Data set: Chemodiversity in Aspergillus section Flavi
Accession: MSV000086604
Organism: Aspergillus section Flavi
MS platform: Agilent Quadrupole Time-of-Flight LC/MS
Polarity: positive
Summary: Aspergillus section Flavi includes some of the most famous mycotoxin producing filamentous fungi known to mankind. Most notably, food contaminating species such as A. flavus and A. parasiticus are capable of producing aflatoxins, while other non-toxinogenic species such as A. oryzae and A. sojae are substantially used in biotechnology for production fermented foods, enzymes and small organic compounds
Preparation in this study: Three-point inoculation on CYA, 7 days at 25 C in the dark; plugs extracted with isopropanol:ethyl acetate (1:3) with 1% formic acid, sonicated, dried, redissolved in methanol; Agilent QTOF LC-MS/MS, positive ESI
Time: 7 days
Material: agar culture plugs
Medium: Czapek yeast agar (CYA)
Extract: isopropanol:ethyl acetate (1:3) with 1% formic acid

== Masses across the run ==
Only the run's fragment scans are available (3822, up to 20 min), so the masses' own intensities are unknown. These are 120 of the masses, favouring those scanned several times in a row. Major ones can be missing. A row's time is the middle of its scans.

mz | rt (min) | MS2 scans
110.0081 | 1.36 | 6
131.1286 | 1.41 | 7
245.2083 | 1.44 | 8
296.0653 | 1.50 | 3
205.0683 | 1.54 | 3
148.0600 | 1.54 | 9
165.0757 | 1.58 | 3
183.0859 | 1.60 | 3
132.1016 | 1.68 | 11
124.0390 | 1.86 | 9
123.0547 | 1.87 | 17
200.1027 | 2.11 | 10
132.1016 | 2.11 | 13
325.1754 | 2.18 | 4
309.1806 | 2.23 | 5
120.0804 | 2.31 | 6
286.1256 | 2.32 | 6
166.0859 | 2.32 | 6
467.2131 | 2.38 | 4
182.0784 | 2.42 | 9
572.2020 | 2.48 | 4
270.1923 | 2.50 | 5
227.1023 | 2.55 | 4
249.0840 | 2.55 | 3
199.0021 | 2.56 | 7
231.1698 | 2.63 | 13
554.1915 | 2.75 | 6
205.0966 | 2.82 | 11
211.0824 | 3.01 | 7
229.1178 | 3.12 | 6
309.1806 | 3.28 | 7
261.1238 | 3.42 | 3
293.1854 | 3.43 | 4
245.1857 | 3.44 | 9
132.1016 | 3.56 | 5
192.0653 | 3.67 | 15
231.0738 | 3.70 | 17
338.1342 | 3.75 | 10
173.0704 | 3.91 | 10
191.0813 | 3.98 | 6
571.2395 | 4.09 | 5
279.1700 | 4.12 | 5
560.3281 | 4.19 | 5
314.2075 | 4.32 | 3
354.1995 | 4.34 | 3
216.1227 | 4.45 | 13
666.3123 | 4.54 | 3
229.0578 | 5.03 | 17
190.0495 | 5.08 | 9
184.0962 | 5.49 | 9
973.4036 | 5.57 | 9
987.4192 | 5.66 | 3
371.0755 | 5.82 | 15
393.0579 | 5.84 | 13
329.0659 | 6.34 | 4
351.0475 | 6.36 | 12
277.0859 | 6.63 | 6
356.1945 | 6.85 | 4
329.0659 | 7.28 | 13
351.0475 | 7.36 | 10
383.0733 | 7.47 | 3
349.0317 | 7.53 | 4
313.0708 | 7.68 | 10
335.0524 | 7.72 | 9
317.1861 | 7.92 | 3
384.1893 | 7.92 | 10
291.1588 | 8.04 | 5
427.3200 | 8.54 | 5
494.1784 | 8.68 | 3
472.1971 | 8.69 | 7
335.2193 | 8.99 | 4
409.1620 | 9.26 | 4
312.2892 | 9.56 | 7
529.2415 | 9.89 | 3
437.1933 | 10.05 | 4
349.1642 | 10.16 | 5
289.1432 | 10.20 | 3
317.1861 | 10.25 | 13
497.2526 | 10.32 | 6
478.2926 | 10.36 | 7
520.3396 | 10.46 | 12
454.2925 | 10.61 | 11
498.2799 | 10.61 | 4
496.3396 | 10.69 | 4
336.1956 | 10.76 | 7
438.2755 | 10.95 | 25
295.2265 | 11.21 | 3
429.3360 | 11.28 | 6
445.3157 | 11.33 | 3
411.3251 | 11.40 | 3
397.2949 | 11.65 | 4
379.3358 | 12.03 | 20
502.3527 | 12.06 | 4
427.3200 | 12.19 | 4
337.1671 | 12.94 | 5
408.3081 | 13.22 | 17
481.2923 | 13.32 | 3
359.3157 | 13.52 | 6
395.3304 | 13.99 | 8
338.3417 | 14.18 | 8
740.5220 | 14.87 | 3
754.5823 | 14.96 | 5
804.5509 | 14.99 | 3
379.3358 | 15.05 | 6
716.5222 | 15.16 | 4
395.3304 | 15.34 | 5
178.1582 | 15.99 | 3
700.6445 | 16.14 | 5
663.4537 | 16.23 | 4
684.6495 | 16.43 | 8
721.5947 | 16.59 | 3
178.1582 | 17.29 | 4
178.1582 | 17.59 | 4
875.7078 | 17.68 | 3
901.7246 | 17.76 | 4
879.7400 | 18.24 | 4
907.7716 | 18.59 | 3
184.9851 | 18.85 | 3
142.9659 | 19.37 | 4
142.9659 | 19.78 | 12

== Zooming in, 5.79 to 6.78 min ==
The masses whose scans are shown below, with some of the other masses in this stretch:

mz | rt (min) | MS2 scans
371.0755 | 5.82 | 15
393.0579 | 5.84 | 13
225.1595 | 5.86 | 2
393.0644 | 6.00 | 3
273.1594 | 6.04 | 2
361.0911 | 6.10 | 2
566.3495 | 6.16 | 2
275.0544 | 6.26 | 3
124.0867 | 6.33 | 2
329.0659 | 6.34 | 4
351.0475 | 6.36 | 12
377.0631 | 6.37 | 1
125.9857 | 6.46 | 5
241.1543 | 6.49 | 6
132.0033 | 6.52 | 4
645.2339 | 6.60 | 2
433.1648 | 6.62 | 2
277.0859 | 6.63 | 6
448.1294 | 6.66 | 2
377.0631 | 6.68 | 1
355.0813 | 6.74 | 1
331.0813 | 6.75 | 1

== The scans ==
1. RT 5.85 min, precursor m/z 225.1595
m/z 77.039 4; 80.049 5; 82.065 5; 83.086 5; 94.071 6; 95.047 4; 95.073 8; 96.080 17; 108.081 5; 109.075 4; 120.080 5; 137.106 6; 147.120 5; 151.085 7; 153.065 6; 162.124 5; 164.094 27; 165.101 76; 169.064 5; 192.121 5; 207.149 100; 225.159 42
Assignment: Ion formula C12H21N2O2+; adduct and structure open.
Peak assignments:
  225.159 precursor
  207.149 C12H19N2O+
  165.101 C9H13N2O+
  164.094 C9H12N2O+•
  153.065 C7H9N2O2+
  151.085 C8H11N2O+
  137.106 C8H13N2+
  120.080 C8H10N+
  109.075 C6H9N2+
  108.081 C7H10N+
  96.080 C6H10N+
  83.086 C6H11+
  82.065 C5H8N+
  80.049 C5H6N+
  77.039 C6H5+

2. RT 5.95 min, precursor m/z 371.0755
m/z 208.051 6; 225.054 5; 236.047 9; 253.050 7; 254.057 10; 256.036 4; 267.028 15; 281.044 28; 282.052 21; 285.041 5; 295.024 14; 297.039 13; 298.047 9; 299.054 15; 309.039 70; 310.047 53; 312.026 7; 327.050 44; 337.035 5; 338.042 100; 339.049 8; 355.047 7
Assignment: C19H15O8+; most likely C19H14O8 as [M+H]+. No structure assigned.
Peak assignments:
  339.049 C18H11O7+
  338.042 C18H10O7+•
  327.050 C17H11O7+
  310.047 C17H10O6+•
  309.039 C17H9O6+
  299.054 C16H11O6+
  297.039 C16H9O6+
  282.052 C16H10O5+•
  281.044 C16H9O5+
  253.050 C15H9O4+
  225.054 C14H9O3+

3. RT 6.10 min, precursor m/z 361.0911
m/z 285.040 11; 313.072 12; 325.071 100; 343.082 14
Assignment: [M+H]+ of C18H16O8; a weak lead is versiconol, O=C1c2cc(O)cc(O)c2C(=O)c2c1cc(O)c(C(CO)CCO)c2O or something close to it.
Peak assignments:
  343.082 C18H15O7+
  325.071 C18H13O6+
  313.072 C17H13O6+
  285.040 C15H9O6+
Candidates for C18H16O8 [M+H]+, with the chance of each:
  versiconol, O=C1c2cc(O)cc(O)c2C(=O)c2c1cc(O)c(C(CO)CCO)c2O, p=0.40
  something else, p=0.60

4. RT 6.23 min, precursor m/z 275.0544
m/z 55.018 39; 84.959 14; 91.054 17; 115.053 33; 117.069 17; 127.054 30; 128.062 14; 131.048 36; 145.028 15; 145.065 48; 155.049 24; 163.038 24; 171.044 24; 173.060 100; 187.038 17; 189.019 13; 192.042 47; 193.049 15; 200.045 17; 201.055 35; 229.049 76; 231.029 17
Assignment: C14H11O6+; most likely C14H10O6 as [M+H]+. No structure assigned.
Peak assignments:
  231.029 C12H7O5+
  229.049 C13H9O4+
  201.055 C12H9O3+
  193.049 C10H9O4+
  192.042 C10H8O4+•
  187.038 C11H7O3+
  173.060 C11H9O2+
  171.044 C11H7O2+
  163.038 C9H7O3+
  155.049 C11H7O+
  145.065 C10H9O+
  145.028 C9H5O2+
  131.048 C9H7O+
  128.062 C10H8+•
  127.054 C10H7+
  115.053 C9H7+
  91.054 C7H7+
  55.018 C3H3O+
Candidates for C14H10O6 [M+H]+, with the chance of each:
  Parasperone A, O=c1cc(CO)oc2cc3cc(O)cc(O)c3c(O)c12, p=0.24
  C=C1OC(=O)c2c(cc3cc(O)cc(O)c3c2O)C1O, p=0.04
  something else, p=0.72

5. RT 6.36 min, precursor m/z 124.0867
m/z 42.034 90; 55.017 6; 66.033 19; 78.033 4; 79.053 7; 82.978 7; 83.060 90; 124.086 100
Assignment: Ion formula C6H10N3+; adduct and structure open.
Peak assignments:
  124.086 precursor
  83.060 C4H7N2+
  66.033 C4H4N+
  42.034 C2H4N+

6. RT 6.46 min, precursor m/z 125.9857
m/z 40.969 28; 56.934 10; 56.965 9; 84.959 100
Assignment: Reads as inorganic or metal-containing ion.

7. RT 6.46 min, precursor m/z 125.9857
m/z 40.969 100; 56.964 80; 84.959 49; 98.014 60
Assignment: Reads as inorganic or metal-containing ion.

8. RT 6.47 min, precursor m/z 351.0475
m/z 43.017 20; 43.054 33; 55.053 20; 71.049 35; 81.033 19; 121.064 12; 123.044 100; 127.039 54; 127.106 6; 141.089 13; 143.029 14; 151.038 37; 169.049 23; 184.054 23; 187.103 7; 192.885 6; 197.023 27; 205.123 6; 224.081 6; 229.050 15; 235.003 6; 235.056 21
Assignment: Best ion formula, uncertain: C17H12NaO7+. This scan alone may not settle the call.
Peak assignments:
  229.050 C13H9O4+
  151.038 C8H7O3+
  127.039 C6H7O3+
  123.044 C7H7O2+
  81.033 C5H5O+

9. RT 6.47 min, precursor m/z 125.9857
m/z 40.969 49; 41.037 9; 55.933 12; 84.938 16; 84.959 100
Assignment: Reads as inorganic or metal-containing ion.

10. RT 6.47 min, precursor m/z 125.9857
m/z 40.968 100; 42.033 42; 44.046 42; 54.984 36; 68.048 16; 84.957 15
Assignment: Reads as inorganic or metal-containing ion. This scan alone may not settle the call.

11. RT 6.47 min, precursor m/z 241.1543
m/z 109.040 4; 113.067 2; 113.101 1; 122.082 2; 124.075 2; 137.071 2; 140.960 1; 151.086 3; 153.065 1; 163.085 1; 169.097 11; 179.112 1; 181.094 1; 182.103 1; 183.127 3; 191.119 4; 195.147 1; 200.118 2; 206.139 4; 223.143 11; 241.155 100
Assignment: C12H21N2O3+; most likely C12H20N2O3 as [M+H]+. No structure assigned. This scan alone may not settle the call.
Peak assignments:
  241.155 precursor
  223.143 C12H19N2O2+
  169.097 C8H13N2O2+
  153.065 C7H9N2O2+
  151.086 C8H11N2O+
  137.071 C7H9N2O+
  124.075 C7H10NO+
  109.040 C5H5N2O+
Candidates for C12H20N2O3 [M+H]+, with the chance of each:
  Neohydroxyaspergillic Acid, CC(C)Cc1ncc(C(O)C(C)C)n(O)c1=O, p=0.17
  CCC(C)(O)c1cnc(CC(C)C)c(=O)n1O, p=0.15
  something else, p=0.68

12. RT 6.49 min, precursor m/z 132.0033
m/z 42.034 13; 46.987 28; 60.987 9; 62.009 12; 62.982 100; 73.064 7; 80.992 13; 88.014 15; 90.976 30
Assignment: Reads as inorganic or metal-containing ion.

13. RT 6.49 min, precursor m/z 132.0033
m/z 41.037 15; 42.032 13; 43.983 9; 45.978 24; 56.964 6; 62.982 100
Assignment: Reads as inorganic or metal-containing ion.

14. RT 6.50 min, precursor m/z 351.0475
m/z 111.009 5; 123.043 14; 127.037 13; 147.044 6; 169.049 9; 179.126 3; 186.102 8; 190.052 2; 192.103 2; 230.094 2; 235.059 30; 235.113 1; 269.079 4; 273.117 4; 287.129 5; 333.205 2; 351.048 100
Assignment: Best ion formula, uncertain: C17H12NaO7+. This scan alone may not settle the call.

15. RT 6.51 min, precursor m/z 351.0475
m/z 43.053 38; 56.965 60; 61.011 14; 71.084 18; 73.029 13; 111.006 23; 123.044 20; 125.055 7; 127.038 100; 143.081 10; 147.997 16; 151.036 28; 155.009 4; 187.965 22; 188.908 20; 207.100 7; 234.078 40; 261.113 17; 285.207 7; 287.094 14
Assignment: Best ion formula, uncertain: C17H12NaO7+. This scan alone may not settle the call.

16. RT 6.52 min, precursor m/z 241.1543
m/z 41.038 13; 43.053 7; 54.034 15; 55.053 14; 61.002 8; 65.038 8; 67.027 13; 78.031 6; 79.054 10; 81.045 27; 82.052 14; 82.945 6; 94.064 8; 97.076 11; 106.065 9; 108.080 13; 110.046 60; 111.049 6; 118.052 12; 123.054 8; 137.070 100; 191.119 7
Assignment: C12H21N2O3+; most likely C12H20N2O3 as [M+H]+. No structure assigned. Class: Diazines.
Peak assignments:
  137.070 C7H9N2O+
  123.054 C6H7N2O+
  118.052 C7H6N2+•
  108.080 C7H10N+
  106.065 C7H8N+
  97.076 C5H9N2+
  94.064 C6H8N+
  81.045 C4H5N2+
  79.054 C6H7+
  65.038 C5H5+
  55.053 C4H7+
  54.034 C3H4N+
  41.038 C3H5+
Candidates for C12H20N2O3 [M+H]+, with the chance of each:
  CCC(C)(O)c1cnc(CC(C)C)c(=O)n1O, p=0.23
  Neohydroxyaspergillic Acid, CC(C)Cc1ncc(C(O)C(C)C)n(O)c1=O, p=0.19
  something else, p=0.58

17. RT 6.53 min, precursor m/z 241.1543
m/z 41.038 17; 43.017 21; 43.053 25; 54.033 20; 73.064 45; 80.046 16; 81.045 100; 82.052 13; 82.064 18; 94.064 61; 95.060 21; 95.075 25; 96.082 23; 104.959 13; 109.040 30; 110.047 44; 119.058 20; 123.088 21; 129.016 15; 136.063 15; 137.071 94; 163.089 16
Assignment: C12H21N2O3+; most likely C12H20N2O3 as [M+H]+. No structure assigned.
Peak assignments:
  137.071 C7H9N2O+
  136.063 C7H8N2O+•
  110.047 C5H6N2O+•
  109.040 C5H5N2O+
  95.060 C5H7N2+
  94.064 C6H8N+
  82.064 C5H8N+
  81.045 C4H5N2+
  73.064 C4H9O+
  54.033 C3H4N+
  43.053 C3H7+
  41.038 C3H5+
Candidates for C12H20N2O3 [M+H]+, with the chance of each:
  CCC(C)(O)c1cnc(CC(C)C)c(=O)n1O, p=0.23
  Neohydroxyaspergillic Acid, CC(C)Cc1ncc(C(O)C(C)C)n(O)c1=O, p=0.19
  something else, p=0.58

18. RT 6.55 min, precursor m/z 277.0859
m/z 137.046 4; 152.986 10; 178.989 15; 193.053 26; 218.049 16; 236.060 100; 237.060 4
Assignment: Probably not a sample metabolite as such: calcium adduct ion, CaC12H17N2O3+.

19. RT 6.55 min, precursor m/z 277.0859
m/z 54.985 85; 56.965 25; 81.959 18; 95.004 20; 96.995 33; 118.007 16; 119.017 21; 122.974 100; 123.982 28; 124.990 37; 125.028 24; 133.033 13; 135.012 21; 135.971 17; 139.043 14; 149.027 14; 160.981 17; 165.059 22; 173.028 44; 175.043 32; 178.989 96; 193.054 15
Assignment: Probably not a sample metabolite as such: calcium adduct ion, CaC12H17N2O3+.

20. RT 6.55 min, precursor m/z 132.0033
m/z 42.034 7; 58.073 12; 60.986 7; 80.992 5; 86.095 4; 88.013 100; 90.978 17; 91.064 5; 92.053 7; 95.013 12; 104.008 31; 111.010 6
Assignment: Reads as inorganic or metal-containing ion. This scan alone may not settle the call.

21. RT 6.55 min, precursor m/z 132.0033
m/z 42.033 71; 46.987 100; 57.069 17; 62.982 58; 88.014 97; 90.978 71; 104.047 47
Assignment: Reads as inorganic or metal-containing ion.

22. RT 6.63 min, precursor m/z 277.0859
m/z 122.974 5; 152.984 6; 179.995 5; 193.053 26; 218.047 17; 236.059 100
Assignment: Probably not a sample metabolite as such: calcium adduct ion, CaC12H17N2O3+.

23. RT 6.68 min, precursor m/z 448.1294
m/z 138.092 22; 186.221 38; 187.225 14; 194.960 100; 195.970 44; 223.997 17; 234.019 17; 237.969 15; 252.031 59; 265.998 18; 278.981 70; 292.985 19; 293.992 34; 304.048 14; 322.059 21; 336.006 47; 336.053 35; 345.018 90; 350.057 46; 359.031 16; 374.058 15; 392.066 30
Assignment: Precursor loses C4H8 to 392.066. By mass alone: 138.092 C8H12NO+.

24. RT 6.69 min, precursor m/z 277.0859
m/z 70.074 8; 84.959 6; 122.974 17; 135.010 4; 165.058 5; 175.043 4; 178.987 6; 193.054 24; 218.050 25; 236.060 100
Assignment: Probably not a sample metabolite as such: calcium adduct ion, CaC12H17N2O3+.

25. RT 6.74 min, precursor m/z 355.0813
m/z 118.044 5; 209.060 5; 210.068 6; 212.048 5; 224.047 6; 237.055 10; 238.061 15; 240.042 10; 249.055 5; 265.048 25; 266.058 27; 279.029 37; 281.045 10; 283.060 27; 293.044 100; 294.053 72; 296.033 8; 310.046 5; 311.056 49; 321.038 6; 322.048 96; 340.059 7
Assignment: C19H15O7+; most likely C19H14O7 as [M+H]+. No structure assigned.
Peak assignments:
  322.048 C18H10O6+•
  311.056 C17H11O6+
  294.053 C17H10O5+•
  293.044 C17H9O5+
  283.060 C16H11O5+
  281.045 C16H9O5+
  266.058 C16H10O4+•
  265.048 C16H9O4+
  249.055 C16H9O3+
  240.042 C14H8O4+•
  238.061 C15H10O3+•
  237.055 C15H9O3+
  209.060 C14H9O2+

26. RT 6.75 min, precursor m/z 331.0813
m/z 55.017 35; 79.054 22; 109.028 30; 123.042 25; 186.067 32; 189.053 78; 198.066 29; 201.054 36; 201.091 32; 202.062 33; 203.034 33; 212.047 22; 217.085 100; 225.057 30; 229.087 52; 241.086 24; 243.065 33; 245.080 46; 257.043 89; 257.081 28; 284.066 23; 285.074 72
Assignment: Ion formula C17H15O7+; adduct and structure open.
Peak assignments:
  285.074 C16H13O5+
  257.081 C15H13O4+
  257.043 C14H9O5+
  245.080 C14H13O4+
  243.065 C14H11O4+
  241.086 C15H13O3+
  217.085 C13H13O3+
  212.047 C13H8O3+•
  203.034 C11H7O4+
  202.062 C12H10O3+•
  201.091 C13H13O2+
  201.054 C12H9O3+
  198.066 C13H10O2+•
  186.067 C12H10O2+•
  109.028 C6H5O2+
  79.054 C6H7+
  55.017 C3H3O+

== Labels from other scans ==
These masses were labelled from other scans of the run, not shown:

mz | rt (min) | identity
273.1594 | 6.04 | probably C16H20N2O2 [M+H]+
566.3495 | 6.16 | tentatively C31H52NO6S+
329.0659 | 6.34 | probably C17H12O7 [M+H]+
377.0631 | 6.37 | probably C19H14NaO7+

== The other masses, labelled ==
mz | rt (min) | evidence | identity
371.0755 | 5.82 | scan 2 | probably C19H14O8 [M+H]+
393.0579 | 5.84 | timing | probably [M+Na]+ of the molecule that gives 371.0755 (C19H14O8)
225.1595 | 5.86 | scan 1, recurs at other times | C12H21N2O2+ (perhaps background, or a peak's tail)
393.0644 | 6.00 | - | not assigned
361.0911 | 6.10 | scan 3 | tentatively versiconol or an isomer, C18H16O8 [M+H]+
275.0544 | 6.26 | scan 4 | probably C14H10O6 [M+H]+
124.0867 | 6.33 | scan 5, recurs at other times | C6H10N3+ (perhaps background, or a peak's tail)
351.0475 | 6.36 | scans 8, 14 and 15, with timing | probably [M+Na]+ of the molecule that gives 329.0659 (C17H12O7)
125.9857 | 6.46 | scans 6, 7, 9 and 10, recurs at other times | probably an inorganic or metal-containing ion (perhaps background, or a peak's tail)
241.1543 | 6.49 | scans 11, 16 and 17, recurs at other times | probably C12H20N2O3 [M+H]+ (perhaps background, or a peak's tail)
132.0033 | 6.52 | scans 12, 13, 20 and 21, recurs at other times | probably an inorganic or metal-containing ion (perhaps background, or a peak's tail)
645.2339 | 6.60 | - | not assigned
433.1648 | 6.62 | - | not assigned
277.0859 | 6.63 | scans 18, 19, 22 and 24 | probably a calcium adduct ion
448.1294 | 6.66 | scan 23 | not assigned
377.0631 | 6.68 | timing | probably [M+Na]+ of the molecule that gives 355.0813 (C19H14O7)
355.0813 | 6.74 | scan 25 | probably C19H14O7 [M+H]+
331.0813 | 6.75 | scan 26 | C17H15O7+

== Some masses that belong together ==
- At 5.82 min, 2 masses probably come from one molecule, C19H14O8: 371.0755 [M+H]+ and 393.0579 [M+Na]+.
- At 6.34 min, 2 masses probably come from one molecule, C17H12O7: 329.0659 [M+H]+ and 351.0475 [M+Na]+.
- At 6.74 min, 2 masses probably come from one molecule, C19H14O7: 355.0813 [M+H]+ and 377.0631 [M+Na]+.